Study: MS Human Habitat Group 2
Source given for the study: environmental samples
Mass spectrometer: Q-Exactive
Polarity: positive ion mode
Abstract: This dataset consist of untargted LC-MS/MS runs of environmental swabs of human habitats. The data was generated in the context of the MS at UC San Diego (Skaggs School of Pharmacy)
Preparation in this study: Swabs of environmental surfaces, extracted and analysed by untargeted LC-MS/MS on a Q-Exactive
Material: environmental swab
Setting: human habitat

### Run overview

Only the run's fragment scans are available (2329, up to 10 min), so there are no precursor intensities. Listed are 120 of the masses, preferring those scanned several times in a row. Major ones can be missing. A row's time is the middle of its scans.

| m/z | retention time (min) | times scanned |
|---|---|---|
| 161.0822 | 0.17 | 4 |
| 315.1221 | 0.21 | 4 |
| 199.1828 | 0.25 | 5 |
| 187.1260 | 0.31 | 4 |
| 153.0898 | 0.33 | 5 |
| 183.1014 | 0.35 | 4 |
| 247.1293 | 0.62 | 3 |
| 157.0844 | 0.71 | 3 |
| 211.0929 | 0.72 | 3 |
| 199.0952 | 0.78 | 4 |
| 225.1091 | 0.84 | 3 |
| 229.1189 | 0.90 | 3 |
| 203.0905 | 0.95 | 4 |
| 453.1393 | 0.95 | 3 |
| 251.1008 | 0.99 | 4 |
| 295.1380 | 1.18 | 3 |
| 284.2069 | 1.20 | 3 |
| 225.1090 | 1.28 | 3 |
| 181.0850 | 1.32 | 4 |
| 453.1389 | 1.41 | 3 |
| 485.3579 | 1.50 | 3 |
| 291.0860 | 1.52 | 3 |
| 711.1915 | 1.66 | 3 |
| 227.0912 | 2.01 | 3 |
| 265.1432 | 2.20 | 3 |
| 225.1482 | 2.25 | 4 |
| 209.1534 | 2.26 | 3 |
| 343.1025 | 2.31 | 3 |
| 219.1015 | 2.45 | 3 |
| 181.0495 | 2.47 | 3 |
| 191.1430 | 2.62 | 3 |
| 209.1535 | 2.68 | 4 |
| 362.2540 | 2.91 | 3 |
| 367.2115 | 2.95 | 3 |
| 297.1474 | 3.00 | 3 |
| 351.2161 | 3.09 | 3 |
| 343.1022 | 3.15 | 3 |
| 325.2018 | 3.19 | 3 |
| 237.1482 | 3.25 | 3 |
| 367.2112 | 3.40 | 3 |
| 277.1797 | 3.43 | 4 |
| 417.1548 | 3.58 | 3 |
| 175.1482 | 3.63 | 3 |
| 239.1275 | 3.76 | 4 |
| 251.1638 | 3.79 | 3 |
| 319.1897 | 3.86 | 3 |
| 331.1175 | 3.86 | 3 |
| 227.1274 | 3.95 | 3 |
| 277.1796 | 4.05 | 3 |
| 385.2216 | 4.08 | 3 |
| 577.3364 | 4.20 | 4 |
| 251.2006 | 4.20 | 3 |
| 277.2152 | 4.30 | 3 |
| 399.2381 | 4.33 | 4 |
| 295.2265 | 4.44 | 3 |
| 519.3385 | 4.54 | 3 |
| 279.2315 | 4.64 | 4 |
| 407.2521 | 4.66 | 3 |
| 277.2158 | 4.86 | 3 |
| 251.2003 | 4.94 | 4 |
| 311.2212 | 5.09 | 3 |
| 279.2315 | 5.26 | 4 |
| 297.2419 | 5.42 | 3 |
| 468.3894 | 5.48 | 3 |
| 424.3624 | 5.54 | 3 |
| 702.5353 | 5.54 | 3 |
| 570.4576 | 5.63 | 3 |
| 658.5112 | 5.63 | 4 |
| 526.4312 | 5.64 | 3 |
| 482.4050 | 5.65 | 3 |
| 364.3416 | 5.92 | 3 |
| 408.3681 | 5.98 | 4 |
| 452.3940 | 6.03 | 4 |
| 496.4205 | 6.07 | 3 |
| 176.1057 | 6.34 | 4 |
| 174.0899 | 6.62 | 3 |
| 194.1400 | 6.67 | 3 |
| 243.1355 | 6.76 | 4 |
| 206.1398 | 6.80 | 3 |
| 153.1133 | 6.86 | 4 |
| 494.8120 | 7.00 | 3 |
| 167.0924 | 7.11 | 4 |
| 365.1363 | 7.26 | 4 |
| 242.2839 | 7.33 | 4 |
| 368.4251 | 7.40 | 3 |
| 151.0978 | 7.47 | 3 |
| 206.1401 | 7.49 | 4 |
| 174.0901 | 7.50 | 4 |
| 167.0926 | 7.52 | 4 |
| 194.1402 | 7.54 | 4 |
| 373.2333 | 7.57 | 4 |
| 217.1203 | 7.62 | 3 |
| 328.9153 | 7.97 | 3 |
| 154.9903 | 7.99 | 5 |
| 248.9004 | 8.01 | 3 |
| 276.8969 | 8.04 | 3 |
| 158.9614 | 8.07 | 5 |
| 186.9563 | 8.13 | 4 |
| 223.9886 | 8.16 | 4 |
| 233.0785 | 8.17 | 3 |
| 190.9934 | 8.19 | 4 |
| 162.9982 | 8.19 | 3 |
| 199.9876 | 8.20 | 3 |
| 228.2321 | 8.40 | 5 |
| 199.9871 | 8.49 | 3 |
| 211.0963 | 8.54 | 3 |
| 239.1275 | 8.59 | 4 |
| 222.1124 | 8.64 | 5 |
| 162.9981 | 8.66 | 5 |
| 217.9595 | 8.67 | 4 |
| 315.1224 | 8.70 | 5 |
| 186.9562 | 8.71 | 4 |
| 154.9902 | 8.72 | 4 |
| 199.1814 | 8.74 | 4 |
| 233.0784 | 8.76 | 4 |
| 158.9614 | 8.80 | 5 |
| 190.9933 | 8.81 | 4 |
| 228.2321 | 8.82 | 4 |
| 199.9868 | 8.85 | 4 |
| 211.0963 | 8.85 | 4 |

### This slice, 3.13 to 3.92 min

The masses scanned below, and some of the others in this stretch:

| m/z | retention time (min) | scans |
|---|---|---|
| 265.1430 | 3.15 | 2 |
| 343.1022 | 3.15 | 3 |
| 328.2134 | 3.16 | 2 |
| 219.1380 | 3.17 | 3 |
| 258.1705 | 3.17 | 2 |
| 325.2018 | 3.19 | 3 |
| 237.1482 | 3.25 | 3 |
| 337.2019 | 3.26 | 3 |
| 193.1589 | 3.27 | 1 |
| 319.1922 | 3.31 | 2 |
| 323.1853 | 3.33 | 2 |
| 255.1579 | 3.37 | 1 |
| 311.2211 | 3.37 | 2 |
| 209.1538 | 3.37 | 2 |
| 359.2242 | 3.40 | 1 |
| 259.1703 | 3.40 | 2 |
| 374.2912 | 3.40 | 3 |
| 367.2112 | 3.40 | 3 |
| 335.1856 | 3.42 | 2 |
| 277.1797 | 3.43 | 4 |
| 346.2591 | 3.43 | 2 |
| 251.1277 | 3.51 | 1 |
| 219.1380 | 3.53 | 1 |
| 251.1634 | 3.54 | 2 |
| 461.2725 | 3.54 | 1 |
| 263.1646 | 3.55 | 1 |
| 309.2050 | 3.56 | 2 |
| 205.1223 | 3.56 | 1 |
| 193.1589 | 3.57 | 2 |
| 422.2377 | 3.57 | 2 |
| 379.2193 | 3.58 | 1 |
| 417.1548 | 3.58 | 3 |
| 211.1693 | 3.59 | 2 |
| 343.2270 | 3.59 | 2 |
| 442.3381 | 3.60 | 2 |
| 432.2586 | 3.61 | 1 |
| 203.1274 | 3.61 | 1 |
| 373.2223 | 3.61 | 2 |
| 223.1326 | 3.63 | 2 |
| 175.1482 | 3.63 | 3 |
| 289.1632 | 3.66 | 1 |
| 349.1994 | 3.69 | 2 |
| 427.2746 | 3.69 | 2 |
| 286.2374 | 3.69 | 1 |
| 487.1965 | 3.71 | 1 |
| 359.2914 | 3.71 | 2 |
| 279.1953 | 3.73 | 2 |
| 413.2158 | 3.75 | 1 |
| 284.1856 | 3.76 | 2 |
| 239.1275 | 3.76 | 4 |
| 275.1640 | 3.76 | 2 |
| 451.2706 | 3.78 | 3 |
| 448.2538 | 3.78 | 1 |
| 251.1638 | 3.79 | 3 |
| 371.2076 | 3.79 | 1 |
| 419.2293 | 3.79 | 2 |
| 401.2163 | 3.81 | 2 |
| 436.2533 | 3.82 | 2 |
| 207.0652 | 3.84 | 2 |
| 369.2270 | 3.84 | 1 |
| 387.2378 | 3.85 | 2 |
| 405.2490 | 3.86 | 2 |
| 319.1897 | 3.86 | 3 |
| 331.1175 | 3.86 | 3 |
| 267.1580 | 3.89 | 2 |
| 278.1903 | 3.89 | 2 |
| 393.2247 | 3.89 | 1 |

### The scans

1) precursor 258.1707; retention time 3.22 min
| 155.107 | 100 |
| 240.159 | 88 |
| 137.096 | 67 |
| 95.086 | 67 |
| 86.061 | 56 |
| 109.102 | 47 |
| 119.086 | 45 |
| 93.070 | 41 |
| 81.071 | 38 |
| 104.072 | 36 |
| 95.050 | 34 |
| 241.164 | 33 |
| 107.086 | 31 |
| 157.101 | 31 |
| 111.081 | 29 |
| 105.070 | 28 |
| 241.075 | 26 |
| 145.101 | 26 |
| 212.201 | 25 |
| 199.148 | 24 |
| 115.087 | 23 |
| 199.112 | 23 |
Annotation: The ion is C13H24NO4+.
Peaks:
- m/z 81.071 C6H9+
- m/z 86.061 C4H8NO+
- m/z 93.070 C7H9+
- m/z 95.050 C6H7O+
- m/z 95.086 C7H11+
- m/z 105.070 C8H9+
- m/z 107.086 C8H11+
- m/z 109.102 C8H13+
- m/z 111.081 C7H11O+
- m/z 119.086 C9H11+
- m/z 137.096 C9H13O+
- m/z 145.101 C11H13+
- m/z 155.107 C9H15O2+
- m/z 157.101 C12H13+
- m/z 240.159 C13H22NO3+ (loss of H2O)

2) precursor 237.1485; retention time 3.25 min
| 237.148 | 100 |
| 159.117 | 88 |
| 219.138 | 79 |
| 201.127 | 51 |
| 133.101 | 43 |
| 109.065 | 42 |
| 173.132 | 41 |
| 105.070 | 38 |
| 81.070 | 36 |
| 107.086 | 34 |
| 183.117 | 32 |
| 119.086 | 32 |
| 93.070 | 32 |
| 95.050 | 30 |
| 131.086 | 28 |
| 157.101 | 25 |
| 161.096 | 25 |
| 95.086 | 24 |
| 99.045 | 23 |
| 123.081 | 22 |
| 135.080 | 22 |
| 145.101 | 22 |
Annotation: Ion C14H21O3+, likely [M+H]+ of C14H20O3; structure open.
Peaks:
- m/z 81.070 C6H9+
- m/z 93.070 C7H9+
- m/z 95.050 C6H7O+
- m/z 95.086 C7H11+
- m/z 99.045 C5H7O2+
- m/z 105.070 C8H9+
- m/z 107.086 C8H11+
- m/z 109.065 C7H9O+
- m/z 119.086 C9H11+
- m/z 131.086 C10H11+
- m/z 133.101 C10H13+
- m/z 145.101 C11H13+ (loss of C3H8O3)
- m/z 157.101 C12H13+
- m/z 159.117 C12H15+ (loss of C2H6O3)
- m/z 161.096 C11H13O+ (loss of C3H8O2)
- m/z 173.132 C13H17+ (loss of CH2O2 + H2O)
- m/z 183.117 C14H15+ (loss of 3 H2O)
- m/z 201.127 C14H17O+ (loss of 2 H2O)
- m/z 219.138 C14H19O2+ (loss of H2O)
- m/z 237.148 C14H21O3+ (precursor)

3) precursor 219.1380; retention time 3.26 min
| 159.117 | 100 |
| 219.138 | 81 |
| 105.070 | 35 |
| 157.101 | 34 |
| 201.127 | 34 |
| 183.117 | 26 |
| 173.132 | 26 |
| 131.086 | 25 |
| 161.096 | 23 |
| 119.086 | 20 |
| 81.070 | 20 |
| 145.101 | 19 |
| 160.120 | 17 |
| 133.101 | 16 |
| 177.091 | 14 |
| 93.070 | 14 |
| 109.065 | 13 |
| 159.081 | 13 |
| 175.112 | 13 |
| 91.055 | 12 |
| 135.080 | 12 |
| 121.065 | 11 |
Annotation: Appears at about the same time as scan 2, and together they fit one molecule, C14H20O3, as [M+H]+ there and [M+H-H2O]+ here. So this ion is probably C14H19O2+.
Peaks:
- m/z 81.070 C6H9+
- m/z 91.055 C7H7+
- m/z 93.070 C7H9+
- m/z 105.070 C8H9+
- m/z 109.065 C7H9O+
- m/z 119.086 C9H11+
- m/z 121.065 C8H9O+ (loss of C6H10O)
- m/z 131.086 C10H11+ (loss of C4H8O2)
- m/z 133.101 C10H13+ (loss of C4H6O2)
- m/z 145.101 C11H13+ (loss of C3H6O2)
- m/z 157.101 C12H13+ (loss of C2H6O2)
- m/z 159.081 C11H11O+ (loss of C3H8O)
- m/z 159.117 C12H15+ (loss of C2H4O2)
- m/z 161.096 C11H13O+ (loss of C3H6O)
- m/z 173.132 C13H17+ (loss of CH2O2)
- m/z 175.112 C12H15O+ (loss of C2H4O)
- m/z 177.091 C11H13O2+ (loss of C3H6)
- m/z 183.117 C14H15+ (loss of 2 H2O)
- m/z 201.127 C14H17O+ (loss of H2O)
- m/z 219.138 C14H19O2+ (precursor)

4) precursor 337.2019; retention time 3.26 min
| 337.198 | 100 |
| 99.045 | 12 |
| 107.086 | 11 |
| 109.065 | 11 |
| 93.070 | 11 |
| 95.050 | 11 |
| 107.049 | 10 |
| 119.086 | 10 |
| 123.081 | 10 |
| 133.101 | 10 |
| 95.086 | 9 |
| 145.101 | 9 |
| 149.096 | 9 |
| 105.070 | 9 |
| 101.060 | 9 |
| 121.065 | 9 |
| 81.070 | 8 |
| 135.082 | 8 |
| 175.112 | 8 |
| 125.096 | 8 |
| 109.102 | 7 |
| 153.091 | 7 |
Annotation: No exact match. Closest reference: FA 18:3;O2 ([M+H-H2O]+ 293.2111), shifted by +43.9898 (+CO2). That gives C19H29O5+. The link is tentative.
Peaks:
- m/z 81.070 C6H9+
- m/z 93.070 C7H9+
- m/z 95.050 C6H7O+
- m/z 95.086 C7H11+
- m/z 99.045 C5H7O2+
- m/z 105.070 C8H9+
- m/z 107.049 C7H7O+
- m/z 107.086 C8H11+
- m/z 109.065 C7H9O+
- m/z 109.102 C8H13+
- m/z 119.086 C9H11+
- m/z 121.065 C8H9O+
- m/z 133.101 C10H13+
- m/z 145.101 C11H13+
- m/z 149.096 C10H13O+
- m/z 153.091 C9H13O2+
- m/z 337.198 C19H29O5+ (precursor)

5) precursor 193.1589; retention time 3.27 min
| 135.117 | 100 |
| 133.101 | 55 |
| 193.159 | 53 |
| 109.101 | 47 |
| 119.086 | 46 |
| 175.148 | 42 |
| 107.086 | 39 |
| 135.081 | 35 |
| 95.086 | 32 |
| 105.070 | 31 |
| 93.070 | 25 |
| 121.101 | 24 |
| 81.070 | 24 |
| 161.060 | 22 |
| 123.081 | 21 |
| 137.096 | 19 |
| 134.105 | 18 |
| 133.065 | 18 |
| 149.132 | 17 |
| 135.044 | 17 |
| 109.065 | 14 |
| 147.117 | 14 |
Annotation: The ion is C13H21O+.
Peaks:
- m/z 81.070 C6H9+
- m/z 93.070 C7H9+
- m/z 95.086 C7H11+ (loss of C6H10O)
- m/z 105.070 C8H9+ (loss of C5H12O)
- m/z 107.086 C8H11+ (loss of C5H10O)
- m/z 109.065 C7H9O+ (loss of C6H12)
- m/z 109.101 C8H13+ (loss of C5H8O)
- m/z 119.086 C9H11+ (loss of C4H10O)
- m/z 121.101 C9H13+ (loss of C4H8O)
- m/z 133.101 C10H13+ (loss of C3H8O)
- m/z 135.117 C10H15+ (loss of C3H6O)
- m/z 137.096 C9H13O+ (loss of C4H8)
- m/z 147.117 C11H15+ (loss of C2H6O)
- m/z 149.132 C11H17+ (loss of C2H4O)
- m/z 175.148 C13H19+ (loss of H2O)
- m/z 193.159 C13H21O+ (precursor)

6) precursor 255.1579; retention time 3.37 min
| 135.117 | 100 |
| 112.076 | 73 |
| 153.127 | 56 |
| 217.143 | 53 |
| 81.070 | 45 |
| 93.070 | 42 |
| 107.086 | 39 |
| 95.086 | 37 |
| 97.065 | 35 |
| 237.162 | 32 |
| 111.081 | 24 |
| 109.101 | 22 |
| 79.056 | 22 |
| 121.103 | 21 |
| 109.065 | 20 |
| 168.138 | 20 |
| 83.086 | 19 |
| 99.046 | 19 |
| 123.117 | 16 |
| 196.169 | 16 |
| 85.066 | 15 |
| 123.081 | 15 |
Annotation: Mass differences fit C5H8O4 to 123.117. By mass alone: 153.127 C10H17O+, 135.117 C10H15+, 123.117 C9H15+, 111.081 C7H11O+, 109.101 C8H13+, 109.065 C7H9O+, 107.086 C8H11+, 97.065 C6H9O+, 95.086 C7H11+, 93.070 C7H9+, 83.086 C6H11+, 81.070 C6H9+.

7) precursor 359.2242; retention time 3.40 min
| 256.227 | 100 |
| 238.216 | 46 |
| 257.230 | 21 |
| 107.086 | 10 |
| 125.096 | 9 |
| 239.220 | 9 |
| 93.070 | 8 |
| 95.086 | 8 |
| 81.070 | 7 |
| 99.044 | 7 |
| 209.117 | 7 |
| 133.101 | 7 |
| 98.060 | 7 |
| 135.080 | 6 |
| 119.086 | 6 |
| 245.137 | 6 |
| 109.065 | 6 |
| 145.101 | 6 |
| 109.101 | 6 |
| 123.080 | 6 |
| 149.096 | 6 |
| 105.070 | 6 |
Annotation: By mass alone: 149.096 C10H13O+, 145.101 C11H13+, 133.101 C10H13+, 119.086 C9H11+, 109.101 C8H13+, 109.065 C7H9O+, 107.086 C8H11+, 105.070 C8H9+, 99.044 C5H7O2+, 98.060 C5H8NO+, 95.086 C7H11+, 93.070 C7H9+, 81.070 C6H9+.

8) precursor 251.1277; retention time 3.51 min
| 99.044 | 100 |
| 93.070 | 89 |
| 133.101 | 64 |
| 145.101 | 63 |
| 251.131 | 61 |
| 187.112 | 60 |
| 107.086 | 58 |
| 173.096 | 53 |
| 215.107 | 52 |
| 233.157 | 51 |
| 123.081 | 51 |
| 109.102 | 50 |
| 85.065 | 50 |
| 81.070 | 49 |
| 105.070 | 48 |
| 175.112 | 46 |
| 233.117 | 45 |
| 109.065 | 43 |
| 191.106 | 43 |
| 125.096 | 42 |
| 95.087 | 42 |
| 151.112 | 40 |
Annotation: The ion is C14H19O4+.
Peaks:
- m/z 81.070 C6H9+
- m/z 85.065 C5H9O+
- m/z 93.070 C7H9+
- m/z 99.044 C5H7O2+
- m/z 105.070 C8H9+
- m/z 107.086 C8H11+
- m/z 109.065 C7H9O+
- m/z 109.102 C8H13+
- m/z 133.101 C10H13+
- m/z 145.101 C11H13+
- m/z 151.112 C10H15O+
- m/z 173.096 C12H13O+ (loss of C2H6O3)
- m/z 175.112 C12H15O+ (loss of C2H4O3)
- m/z 187.112 C13H15O+ (loss of CH2O2 + H2O)
- m/z 191.106 C12H15O2+ (loss of C2H4O2)
- m/z 215.107 C14H15O2+ (loss of 2 H2O)
- m/z 233.117 C14H17O3+ (loss of H2O)

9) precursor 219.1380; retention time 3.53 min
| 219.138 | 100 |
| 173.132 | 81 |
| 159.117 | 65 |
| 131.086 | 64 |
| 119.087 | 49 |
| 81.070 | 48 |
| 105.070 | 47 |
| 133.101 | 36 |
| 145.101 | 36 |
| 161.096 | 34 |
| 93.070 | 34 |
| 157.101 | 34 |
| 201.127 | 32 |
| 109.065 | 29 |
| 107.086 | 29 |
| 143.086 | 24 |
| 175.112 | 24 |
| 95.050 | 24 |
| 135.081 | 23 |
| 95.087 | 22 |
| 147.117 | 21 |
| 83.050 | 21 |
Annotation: The ion is C14H19O2+.
Peaks:
- m/z 81.070 C6H9+
- m/z 83.050 C5H7O+
- m/z 93.070 C7H9+
- m/z 95.050 C6H7O+
- m/z 105.070 C8H9+
- m/z 107.086 C8H11+
- m/z 109.065 C7H9O+
- m/z 131.086 C10H11+ (loss of C4H8O2)
- m/z 133.101 C10H13+ (loss of C4H6O2)
- m/z 143.086 C11H11+ (loss of C3H8O2)
- m/z 145.101 C11H13+ (loss of C3H6O2)
- m/z 147.117 C11H15+ (loss of C3H4O2)
- m/z 157.101 C12H13+ (loss of C2H6O2)
- m/z 159.117 C12H15+ (loss of C2H4O2)
- m/z 161.096 C11H13O+ (loss of C3H6O)
- m/z 173.132 C13H17+ (loss of CH2O2)
- m/z 175.112 C12H15O+ (loss of C2H4O)
- m/z 201.127 C14H17O+ (loss of H2O)
- m/z 219.138 C14H19O2+ (precursor)

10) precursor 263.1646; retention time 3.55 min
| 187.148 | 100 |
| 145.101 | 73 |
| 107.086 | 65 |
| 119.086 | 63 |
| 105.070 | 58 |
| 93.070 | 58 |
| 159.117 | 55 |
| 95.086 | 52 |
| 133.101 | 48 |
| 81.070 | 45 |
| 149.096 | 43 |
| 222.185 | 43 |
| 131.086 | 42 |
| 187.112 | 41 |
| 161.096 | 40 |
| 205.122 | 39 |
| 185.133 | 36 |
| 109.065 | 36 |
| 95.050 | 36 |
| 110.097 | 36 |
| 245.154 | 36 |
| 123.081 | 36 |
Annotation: The ion is C16H23O3+.
Peaks:
- m/z 81.070 C6H9+
- m/z 93.070 C7H9+
- m/z 95.050 C6H7O+
- m/z 95.086 C7H11+
- m/z 105.070 C8H9+
- m/z 107.086 C8H11+
- m/z 109.065 C7H9O+
- m/z 119.086 C9H11+
- m/z 131.086 C10H11+
- m/z 133.101 C10H13+
- m/z 145.101 C11H13+
- m/z 149.096 C10H13O+
- m/z 159.117 C12H15+
- m/z 161.096 C11H13O+
- m/z 185.133 C14H17+ (loss of C2H6O3)
- m/z 187.112 C13H15O+ (loss of C3H8O2)
- m/z 187.148 C14H19+ (loss of C2H4O3)
- m/z 205.122 C13H17O2+ (loss of C3H6O)
- m/z 245.154 C16H21O2+ (loss of H2O)

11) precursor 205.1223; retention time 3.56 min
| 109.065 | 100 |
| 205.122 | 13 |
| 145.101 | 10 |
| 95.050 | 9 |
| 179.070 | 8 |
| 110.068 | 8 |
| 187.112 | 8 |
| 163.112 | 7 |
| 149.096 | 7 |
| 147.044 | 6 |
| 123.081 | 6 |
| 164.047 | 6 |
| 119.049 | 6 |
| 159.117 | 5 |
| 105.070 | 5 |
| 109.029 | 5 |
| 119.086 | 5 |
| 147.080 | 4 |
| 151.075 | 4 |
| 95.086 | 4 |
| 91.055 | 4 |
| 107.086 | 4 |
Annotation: The ion is C13H17O2+.
Peaks:
- m/z 95.050 C6H7O+
- m/z 95.086 C7H11+
- m/z 105.070 C8H9+
- m/z 109.029 C6H5O2+ (loss of C7H12)
- m/z 109.065 C7H9O+ (loss of C6H8O)
- m/z 119.049 C8H7O+ (loss of C5H10O)
- m/z 119.086 C9H11+ (loss of C4H6O2)
- m/z 145.101 C11H13+ (loss of C2H4O2)
- m/z 147.044 C9H7O2+ (loss of C4H10)
- m/z 147.080 C10H11O+ (loss of C3H6O)
- m/z 149.096 C10H13O+ (loss of C3H4O)
- m/z 151.075 C9H11O2+ (loss of C4H6)
- m/z 159.117 C12H15+ (loss of CH2O2)
- m/z 163.112 C11H15O+ (loss of C2H2O)
- m/z 187.112 C13H15O+ (loss of H2O)
- m/z 205.122 C13H17O2+ (precursor)

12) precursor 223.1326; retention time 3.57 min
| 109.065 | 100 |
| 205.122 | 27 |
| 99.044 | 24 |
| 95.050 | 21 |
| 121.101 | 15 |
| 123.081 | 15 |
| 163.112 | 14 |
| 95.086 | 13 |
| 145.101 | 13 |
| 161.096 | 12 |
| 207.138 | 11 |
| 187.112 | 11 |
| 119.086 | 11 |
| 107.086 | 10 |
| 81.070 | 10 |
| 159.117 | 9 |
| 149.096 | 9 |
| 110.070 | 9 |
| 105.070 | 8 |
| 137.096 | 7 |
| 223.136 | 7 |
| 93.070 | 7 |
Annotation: The ion is C13H19O3+.
Peaks:
- m/z 81.070 C6H9+
- m/z 93.070 C7H9+
- m/z 95.050 C6H7O+
- m/z 95.086 C7H11+
- m/z 99.044 C5H7O2+
- m/z 105.070 C8H9+
- m/z 107.086 C8H11+
- m/z 109.065 C7H9O+
- m/z 119.086 C9H11+
- m/z 121.101 C9H13+
- m/z 137.096 C9H13O+ (loss of C4H6O2)
- m/z 145.101 C11H13+ (loss of C2H6O3)
- m/z 149.096 C10H13O+ (loss of C3H6O2)
- m/z 159.117 C12H15+ (loss of CH2O2 + H2O)
- m/z 161.096 C11H13O+ (loss of C2H6O2)
- m/z 163.112 C11H15O+ (loss of C2H4O2)
- m/z 187.112 C13H15O+ (loss of 2 H2O)
- m/z 205.122 C13H17O2+ (loss of H2O)
- m/z 223.136 C13H19O3+ (precursor)

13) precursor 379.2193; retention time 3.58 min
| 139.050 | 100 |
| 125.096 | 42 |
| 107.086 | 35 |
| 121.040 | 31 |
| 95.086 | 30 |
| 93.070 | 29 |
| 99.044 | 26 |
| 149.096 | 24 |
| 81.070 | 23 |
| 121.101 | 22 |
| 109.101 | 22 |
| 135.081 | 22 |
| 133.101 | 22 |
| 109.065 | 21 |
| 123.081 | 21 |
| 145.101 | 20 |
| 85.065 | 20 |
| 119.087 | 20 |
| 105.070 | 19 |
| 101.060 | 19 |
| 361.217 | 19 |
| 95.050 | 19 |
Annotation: By mass alone: 149.096 C10H13O+, 145.101 C11H13+, 139.050 C6H7N2O2+, 133.101 C10H13+, 121.101 C9H13+, 109.101 C8H13+, 109.065 C7H9O+, 107.086 C8H11+, 105.070 C8H9+, 101.060 C5H9O2+, 99.044 C5H7O2+, 95.086 C7H11+, 95.050 C6H7O+, 93.070 C7H9+, 85.065 C5H9O+, 81.070 C6H9+.

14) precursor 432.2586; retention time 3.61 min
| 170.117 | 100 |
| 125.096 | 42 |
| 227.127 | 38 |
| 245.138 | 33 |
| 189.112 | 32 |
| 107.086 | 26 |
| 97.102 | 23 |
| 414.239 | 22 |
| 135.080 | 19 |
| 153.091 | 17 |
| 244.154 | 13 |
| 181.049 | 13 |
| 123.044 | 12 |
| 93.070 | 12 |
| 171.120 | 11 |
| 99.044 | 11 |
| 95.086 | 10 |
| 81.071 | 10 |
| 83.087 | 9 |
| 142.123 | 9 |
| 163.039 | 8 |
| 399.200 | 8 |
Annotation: Ion C21H38NO8+, likely [M+H]+ of C21H37NO8; structure open.
Peaks:
- m/z 93.070 C7H9+
- m/z 95.086 C7H11+
- m/z 97.102 C7H13+
- m/z 99.044 C5H7O2+
- m/z 107.086 C8H11+
- m/z 123.044 C7H7O2+
- m/z 142.123 C8H16NO+
- m/z 153.091 C9H13O2+
- m/z 163.039 C9H7O3+
- m/z 170.117 C9H16NO2+
- m/z 181.049 C9H9O4+
- m/z 189.112 C9H17O4+
- m/z 227.127 C12H19O4+
- m/z 244.154 C12H22NO4+
- m/z 245.138 C12H21O5+

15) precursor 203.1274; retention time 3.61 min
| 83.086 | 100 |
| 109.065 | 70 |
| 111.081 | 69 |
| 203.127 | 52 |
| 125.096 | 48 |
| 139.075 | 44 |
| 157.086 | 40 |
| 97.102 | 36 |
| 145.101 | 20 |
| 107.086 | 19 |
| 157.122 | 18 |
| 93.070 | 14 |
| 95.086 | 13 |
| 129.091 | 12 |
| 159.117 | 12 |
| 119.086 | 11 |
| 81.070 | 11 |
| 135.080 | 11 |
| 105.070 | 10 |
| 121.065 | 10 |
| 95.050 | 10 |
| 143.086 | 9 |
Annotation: The ion is C10H19O4+.
Peaks:
- m/z 81.070 C6H9+
- m/z 83.086 C6H11+
- m/z 93.070 C7H9+
- m/z 95.050 C6H7O+
- m/z 95.086 C7H11+
- m/z 97.102 C7H13+
- m/z 105.070 C8H9+
- m/z 107.086 C8H11+
- m/z 109.065 C7H9O+
- m/z 111.081 C7H11O+ (loss of C3H8O3)
- m/z 119.086 C9H11+
- m/z 121.065 C8H9O+
- m/z 129.091 C7H13O2+ (loss of C3H6O2)
- m/z 139.075 C8H11O2+
- m/z 157.086 C8H13O3+ (loss of C2H6O)
- m/z 157.122 C9H17O2+ (loss of CH2O2)
- m/z 203.127 C10H19O4+ (precursor)

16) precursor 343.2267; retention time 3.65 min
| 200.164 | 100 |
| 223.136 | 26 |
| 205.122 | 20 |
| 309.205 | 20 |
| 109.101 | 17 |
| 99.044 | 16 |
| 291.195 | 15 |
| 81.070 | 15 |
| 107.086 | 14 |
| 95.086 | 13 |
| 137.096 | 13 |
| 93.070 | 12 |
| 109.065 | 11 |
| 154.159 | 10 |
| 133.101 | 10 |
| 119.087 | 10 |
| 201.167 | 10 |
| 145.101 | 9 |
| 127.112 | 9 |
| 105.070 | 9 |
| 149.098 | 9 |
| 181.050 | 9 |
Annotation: Tentative composition C22H31O3+.
Peaks:
- m/z 81.070 C6H9+
- m/z 93.070 C7H9+
- m/z 95.086 C7H11+
- m/z 99.044 C5H7O2+
- m/z 105.070 C8H9+
- m/z 107.086 C8H11+
- m/z 109.065 C7H9O+
- m/z 109.101 C8H13+
- m/z 127.112 C8H15O+
- m/z 133.101 C10H13+
- m/z 137.096 C9H13O+
- m/z 145.101 C11H13+
- m/z 205.122 C13H17O2+
- m/z 291.195 C18H27O3+ (loss of C4H4)

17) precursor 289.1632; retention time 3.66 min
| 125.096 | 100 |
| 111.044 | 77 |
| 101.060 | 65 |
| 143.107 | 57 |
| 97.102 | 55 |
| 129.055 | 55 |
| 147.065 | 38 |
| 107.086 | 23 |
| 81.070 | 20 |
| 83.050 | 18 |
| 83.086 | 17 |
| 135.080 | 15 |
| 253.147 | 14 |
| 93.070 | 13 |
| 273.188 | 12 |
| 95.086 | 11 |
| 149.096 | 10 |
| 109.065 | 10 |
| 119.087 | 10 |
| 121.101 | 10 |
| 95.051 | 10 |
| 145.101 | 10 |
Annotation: The ion is C14H25O6+.
Peaks:
- m/z 81.070 C6H9+
- m/z 83.050 C5H7O+
- m/z 83.086 C6H11+
- m/z 93.070 C7H9+
- m/z 95.086 C7H11+
- m/z 97.102 C7H13+
- m/z 101.060 C5H9O2+
- m/z 107.086 C8H11+
- m/z 109.065 C7H9O+
- m/z 111.044 C6H7O2+
- m/z 121.101 C9H13+
- m/z 129.055 C6H9O3+
- m/z 143.107 C8H15O2+
- m/z 145.101 C11H13+
- m/z 147.065 C6H11O4+
- m/z 149.096 C10H13O+

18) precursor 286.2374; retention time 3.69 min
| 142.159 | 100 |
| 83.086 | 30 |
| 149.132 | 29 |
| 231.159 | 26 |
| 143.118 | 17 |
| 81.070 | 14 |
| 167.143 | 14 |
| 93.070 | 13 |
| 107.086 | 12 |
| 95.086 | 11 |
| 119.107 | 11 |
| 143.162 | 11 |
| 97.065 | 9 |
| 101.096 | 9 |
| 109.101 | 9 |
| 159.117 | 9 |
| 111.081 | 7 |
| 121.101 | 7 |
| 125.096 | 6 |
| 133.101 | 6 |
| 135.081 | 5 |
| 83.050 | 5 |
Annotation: Tentative composition C16H32NO3+.
Peaks:
- m/z 81.070 C6H9+
- m/z 83.050 C5H7O+
- m/z 83.086 C6H11+
- m/z 93.070 C7H9+
- m/z 95.086 C7H11+
- m/z 97.065 C6H9O+
- m/z 101.096 C6H13O+
- m/z 107.086 C8H11+
- m/z 109.101 C8H13+
- m/z 111.081 C7H11O+
- m/z 119.107 C6H15O2+
- m/z 121.101 C9H13+
- m/z 133.101 C10H13+
- m/z 142.159 C9H20N+
- m/z 149.132 C11H17+
- m/z 167.143 C11H19O+

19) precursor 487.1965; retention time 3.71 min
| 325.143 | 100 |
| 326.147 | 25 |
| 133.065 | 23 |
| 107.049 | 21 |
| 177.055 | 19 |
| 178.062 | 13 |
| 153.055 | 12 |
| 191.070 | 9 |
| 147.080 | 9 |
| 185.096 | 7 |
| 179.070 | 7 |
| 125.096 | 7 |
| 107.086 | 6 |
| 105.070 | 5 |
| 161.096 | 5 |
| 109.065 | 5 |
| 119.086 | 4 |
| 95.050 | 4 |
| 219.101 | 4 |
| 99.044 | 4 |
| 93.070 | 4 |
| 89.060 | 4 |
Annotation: The ion is best explained as C26H31O9+.
Peaks:
- m/z 89.060 C4H9O2+
- m/z 93.070 C7H9+
- m/z 95.050 C6H7O+
- m/z 99.044 C5H7O2+
- m/z 105.070 C8H9+
- m/z 107.049 C7H7O+
- m/z 107.086 C8H11+
- m/z 109.065 C7H9O+
- m/z 119.086 C9H11+
- m/z 133.065 C9H9O+
- m/z 147.080 C10H11O+
- m/z 153.055 C8H9O3+
- m/z 161.096 C11H13O+
- m/z 177.055 C10H9O3+
- m/z 178.062 C10H10O3+•
- m/z 179.070 C10H11O3+
- m/z 185.096 C13H13O+
- m/z 191.070 C11H11O3+
- m/z 219.101 C13H15O3+
- m/z 325.143 C20H21O4+

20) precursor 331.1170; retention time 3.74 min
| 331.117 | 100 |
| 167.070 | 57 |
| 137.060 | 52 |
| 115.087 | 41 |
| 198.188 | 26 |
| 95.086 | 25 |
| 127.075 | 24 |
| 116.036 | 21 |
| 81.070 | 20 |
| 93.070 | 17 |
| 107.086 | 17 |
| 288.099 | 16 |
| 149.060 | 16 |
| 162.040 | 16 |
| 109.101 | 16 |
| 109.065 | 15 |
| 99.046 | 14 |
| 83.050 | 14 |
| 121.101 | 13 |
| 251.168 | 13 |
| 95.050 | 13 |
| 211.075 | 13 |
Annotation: The ion is C18H19O6+.
Peaks:
- m/z 81.070 C6H9+
- m/z 83.050 C5H7O+
- m/z 93.070 C7H9+
- m/z 95.050 C6H7O+
- m/z 95.086 C7H11+
- m/z 107.086 C8H11+
- m/z 109.065 C7H9O+
- m/z 109.101 C8H13+
- m/z 121.101 C9H13+
- m/z 127.075 C7H11O2+
- m/z 137.060 C8H9O2+
- m/z 149.060 C9H9O2+
- m/z 167.070 C9H11O3+
- m/z 211.075 C14H11O2+
- m/z 288.099 C16H16O5+•
- m/z 331.117 C18H19O6+ (precursor)

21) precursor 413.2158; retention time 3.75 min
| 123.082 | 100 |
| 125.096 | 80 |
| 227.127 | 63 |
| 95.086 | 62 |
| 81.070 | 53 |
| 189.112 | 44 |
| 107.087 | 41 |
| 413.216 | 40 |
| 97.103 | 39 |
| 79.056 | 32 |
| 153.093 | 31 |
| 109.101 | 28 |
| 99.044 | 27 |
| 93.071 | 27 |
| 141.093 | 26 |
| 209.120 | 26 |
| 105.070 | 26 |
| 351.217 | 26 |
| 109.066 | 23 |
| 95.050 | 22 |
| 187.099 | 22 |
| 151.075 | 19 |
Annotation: By mass alone: 109.101 C8H13+, 105.070 C8H9+, 99.044 C5H7O2+, 95.086 C7H11+, 95.050 C6H7O+, 81.070 C6H9+.

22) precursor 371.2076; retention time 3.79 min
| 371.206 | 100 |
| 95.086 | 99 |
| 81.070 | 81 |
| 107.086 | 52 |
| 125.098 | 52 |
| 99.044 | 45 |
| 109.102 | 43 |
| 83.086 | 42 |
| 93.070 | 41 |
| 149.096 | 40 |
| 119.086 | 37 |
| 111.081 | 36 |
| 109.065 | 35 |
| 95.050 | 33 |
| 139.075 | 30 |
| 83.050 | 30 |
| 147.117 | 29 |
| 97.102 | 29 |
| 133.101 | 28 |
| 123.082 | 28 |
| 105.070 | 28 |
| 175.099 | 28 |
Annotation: Formula only (level 4): C19H30O7, [M+H]+.
Peaks:
- m/z 81.070 C6H9+
- m/z 83.050 C5H7O+
- m/z 83.086 C6H11+
- m/z 93.070 C7H9+
- m/z 95.050 C6H7O+
- m/z 95.086 C7H11+
- m/z 97.102 C7H13+
- m/z 99.044 C5H7O2+
- m/z 105.070 C8H9+
- m/z 107.086 C8H11+
- m/z 109.065 C7H9O+
- m/z 109.102 C8H13+
- m/z 111.081 C7H11O+
- m/z 119.086 C9H11+
- m/z 133.101 C10H13+
- m/z 139.075 C8H11O2+
- m/z 147.117 C11H15+
- m/z 149.096 C10H13O+
- m/z 371.206 C19H31O7+ (precursor)

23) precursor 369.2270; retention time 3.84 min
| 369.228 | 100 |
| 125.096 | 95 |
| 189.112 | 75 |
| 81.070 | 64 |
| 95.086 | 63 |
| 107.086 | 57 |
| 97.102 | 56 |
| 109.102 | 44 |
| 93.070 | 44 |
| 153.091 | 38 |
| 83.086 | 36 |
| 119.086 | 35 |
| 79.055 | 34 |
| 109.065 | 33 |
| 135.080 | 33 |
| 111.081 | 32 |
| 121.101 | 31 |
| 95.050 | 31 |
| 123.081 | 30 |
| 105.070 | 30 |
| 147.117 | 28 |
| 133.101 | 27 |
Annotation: The ion is C20H33O6+.
Peaks:
- m/z 79.055 C6H7+
- m/z 81.070 C6H9+
- m/z 83.086 C6H11+
- m/z 93.070 C7H9+
- m/z 95.050 C6H7O+
- m/z 95.086 C7H11+
- m/z 97.102 C7H13+
- m/z 105.070 C8H9+
- m/z 107.086 C8H11+
- m/z 109.065 C7H9O+
- m/z 109.102 C8H13+
- m/z 111.081 C7H11O+
- m/z 119.086 C9H11+
- m/z 121.101 C9H13+
- m/z 133.101 C10H13+
- m/z 147.117 C11H15+
- m/z 153.091 C9H13O2+
- m/z 189.112 C9H17O4+
- m/z 369.228 C20H33O6+ (precursor)

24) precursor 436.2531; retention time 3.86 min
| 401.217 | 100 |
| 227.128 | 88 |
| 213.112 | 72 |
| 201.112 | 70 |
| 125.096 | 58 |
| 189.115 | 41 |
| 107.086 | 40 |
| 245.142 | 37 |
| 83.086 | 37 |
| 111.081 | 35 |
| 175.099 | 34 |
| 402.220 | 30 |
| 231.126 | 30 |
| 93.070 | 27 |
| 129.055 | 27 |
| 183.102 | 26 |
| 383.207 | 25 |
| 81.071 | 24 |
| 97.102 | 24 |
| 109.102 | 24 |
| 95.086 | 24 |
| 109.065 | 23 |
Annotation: The ion is C20H38NO9+. Class: Glycerolipids.
Peaks:
- m/z 81.071 C6H9+
- m/z 83.086 C6H11+
- m/z 93.070 C7H9+
- m/z 95.086 C7H11+
- m/z 97.102 C7H13+
- m/z 107.086 C8H11+
- m/z 109.065 C7H9O+
- m/z 109.102 C8H13+
- m/z 111.081 C7H11O+
- m/z 129.055 C6H9O3+
- m/z 175.099 C11H13NO+•
- m/z 183.102 C10H15O3+
- m/z 189.115 C12H15NO+•
- m/z 201.112 C10H17O4+
- m/z 213.112 C11H17O4+
- m/z 227.128 C12H19O4+
- m/z 231.126 C14H17NO2+•
- m/z 383.207 C20H31O7+ (loss of 2 H2O + NH3)
- m/z 401.217 C20H33O8+ (loss of H2O + NH3)

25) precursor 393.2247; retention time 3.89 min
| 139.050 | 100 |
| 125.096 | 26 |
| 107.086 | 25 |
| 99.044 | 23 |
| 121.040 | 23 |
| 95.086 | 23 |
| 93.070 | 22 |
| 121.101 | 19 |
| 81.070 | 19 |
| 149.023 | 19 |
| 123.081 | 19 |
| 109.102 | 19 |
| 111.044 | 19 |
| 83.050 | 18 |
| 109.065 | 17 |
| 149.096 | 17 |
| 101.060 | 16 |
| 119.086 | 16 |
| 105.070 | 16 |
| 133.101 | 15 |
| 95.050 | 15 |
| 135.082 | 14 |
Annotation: By mass alone: 149.096 C10H13O+, 139.050 C6H7N2O2+, 133.101 C10H13+, 121.101 C9H13+, 119.086 C9H11+, 111.044 C6H7O2+, 109.102 C8H13+, 109.065 C7H9O+, 107.086 C8H11+, 105.070 C8H9+, 101.060 C5H9O2+, 99.044 C5H7O2+, 95.086 C7H11+, 95.050 C6H7O+, 93.070 C7H9+, 83.050 C5H7O+, 81.070 C6H9+. Formula candidates: C18H29N6O4+ 0.18.

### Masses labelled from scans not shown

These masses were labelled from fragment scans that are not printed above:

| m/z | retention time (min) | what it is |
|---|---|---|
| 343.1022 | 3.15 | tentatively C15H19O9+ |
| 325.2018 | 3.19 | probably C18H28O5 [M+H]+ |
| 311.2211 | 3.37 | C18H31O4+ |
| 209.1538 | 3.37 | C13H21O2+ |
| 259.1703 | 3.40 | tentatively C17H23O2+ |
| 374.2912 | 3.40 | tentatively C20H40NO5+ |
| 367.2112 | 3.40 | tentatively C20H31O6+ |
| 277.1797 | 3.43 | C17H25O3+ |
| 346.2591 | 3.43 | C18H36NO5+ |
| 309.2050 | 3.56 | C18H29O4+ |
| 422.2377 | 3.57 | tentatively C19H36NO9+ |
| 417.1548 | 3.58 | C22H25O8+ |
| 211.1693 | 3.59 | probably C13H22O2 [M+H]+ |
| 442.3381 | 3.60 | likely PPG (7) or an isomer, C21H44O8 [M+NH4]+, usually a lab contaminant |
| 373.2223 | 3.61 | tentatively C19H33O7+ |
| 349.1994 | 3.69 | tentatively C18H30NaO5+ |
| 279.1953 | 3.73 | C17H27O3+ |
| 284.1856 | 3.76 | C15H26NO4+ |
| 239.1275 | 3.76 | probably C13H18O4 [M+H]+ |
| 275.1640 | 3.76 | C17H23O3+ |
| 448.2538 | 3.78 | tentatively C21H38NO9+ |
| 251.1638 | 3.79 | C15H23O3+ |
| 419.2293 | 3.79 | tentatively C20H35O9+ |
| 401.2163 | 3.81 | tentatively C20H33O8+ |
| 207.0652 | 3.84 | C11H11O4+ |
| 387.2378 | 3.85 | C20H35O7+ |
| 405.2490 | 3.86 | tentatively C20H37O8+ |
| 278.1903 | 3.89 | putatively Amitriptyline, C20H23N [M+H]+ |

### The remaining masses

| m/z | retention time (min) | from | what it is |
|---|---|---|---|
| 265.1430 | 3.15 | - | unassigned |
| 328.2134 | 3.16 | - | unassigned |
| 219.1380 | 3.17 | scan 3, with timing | probably [M+H-H2O]+ of the molecule that gives 237.1482 (C14H20O3) |
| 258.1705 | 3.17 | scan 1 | C13H24NO4+ |
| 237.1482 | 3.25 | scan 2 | probably C14H20O3 [M+H]+ |
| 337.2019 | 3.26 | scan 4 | C19H29O5+ |
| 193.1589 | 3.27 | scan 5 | C13H21O+ |
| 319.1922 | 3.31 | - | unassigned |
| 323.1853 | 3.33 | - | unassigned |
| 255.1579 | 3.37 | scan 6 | unassigned |
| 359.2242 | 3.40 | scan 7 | unassigned |
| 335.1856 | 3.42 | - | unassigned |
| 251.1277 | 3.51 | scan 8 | C14H19O4+ |
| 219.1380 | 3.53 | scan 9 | C14H19O2+ |
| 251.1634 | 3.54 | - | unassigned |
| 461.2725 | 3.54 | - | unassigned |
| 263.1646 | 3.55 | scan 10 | C16H23O3+ |
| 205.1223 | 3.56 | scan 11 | C13H17O2+ |
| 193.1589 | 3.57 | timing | probably [M+H-H2O]+ of the molecule that gives 211.1693 (C13H22O2) |
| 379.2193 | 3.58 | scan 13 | unassigned |
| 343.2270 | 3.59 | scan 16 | tentatively C22H31O3+ |
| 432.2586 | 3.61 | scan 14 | probably C21H37NO8 [M+H]+ |
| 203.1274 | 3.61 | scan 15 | C10H19O4+ |
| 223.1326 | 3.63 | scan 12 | C13H19O3+ |
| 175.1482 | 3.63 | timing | probably [M+H-2H2O]+ of the molecule that gives 211.1693 (C13H22O2) |
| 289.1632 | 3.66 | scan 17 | C14H25O6+ |
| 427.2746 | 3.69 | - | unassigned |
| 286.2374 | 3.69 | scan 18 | tentatively C16H32NO3+ |
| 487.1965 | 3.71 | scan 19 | C26H31O9+ |
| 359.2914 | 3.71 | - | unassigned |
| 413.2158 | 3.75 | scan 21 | unassigned |
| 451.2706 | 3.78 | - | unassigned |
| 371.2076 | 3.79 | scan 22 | probably C19H30O7 [M+H]+ |
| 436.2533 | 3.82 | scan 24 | C20H38NO9+ |
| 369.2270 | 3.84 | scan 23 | C20H33O6+ |
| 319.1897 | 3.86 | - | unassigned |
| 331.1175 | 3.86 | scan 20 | C18H19O6+ |
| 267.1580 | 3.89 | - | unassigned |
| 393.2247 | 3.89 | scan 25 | unassigned |

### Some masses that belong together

- At 3.25 min, 2 masses probably come from one molecule, C14H20O3: 237.1482 [M+H]+ and 219.1380 [M+H-H2O]+.
- At 3.59 min, 3 masses probably come from one molecule, C13H22O2: 211.1693 [M+H]+, 193.1589 [M+H-H2O]+ and 175.1482 [M+H-2H2O]+.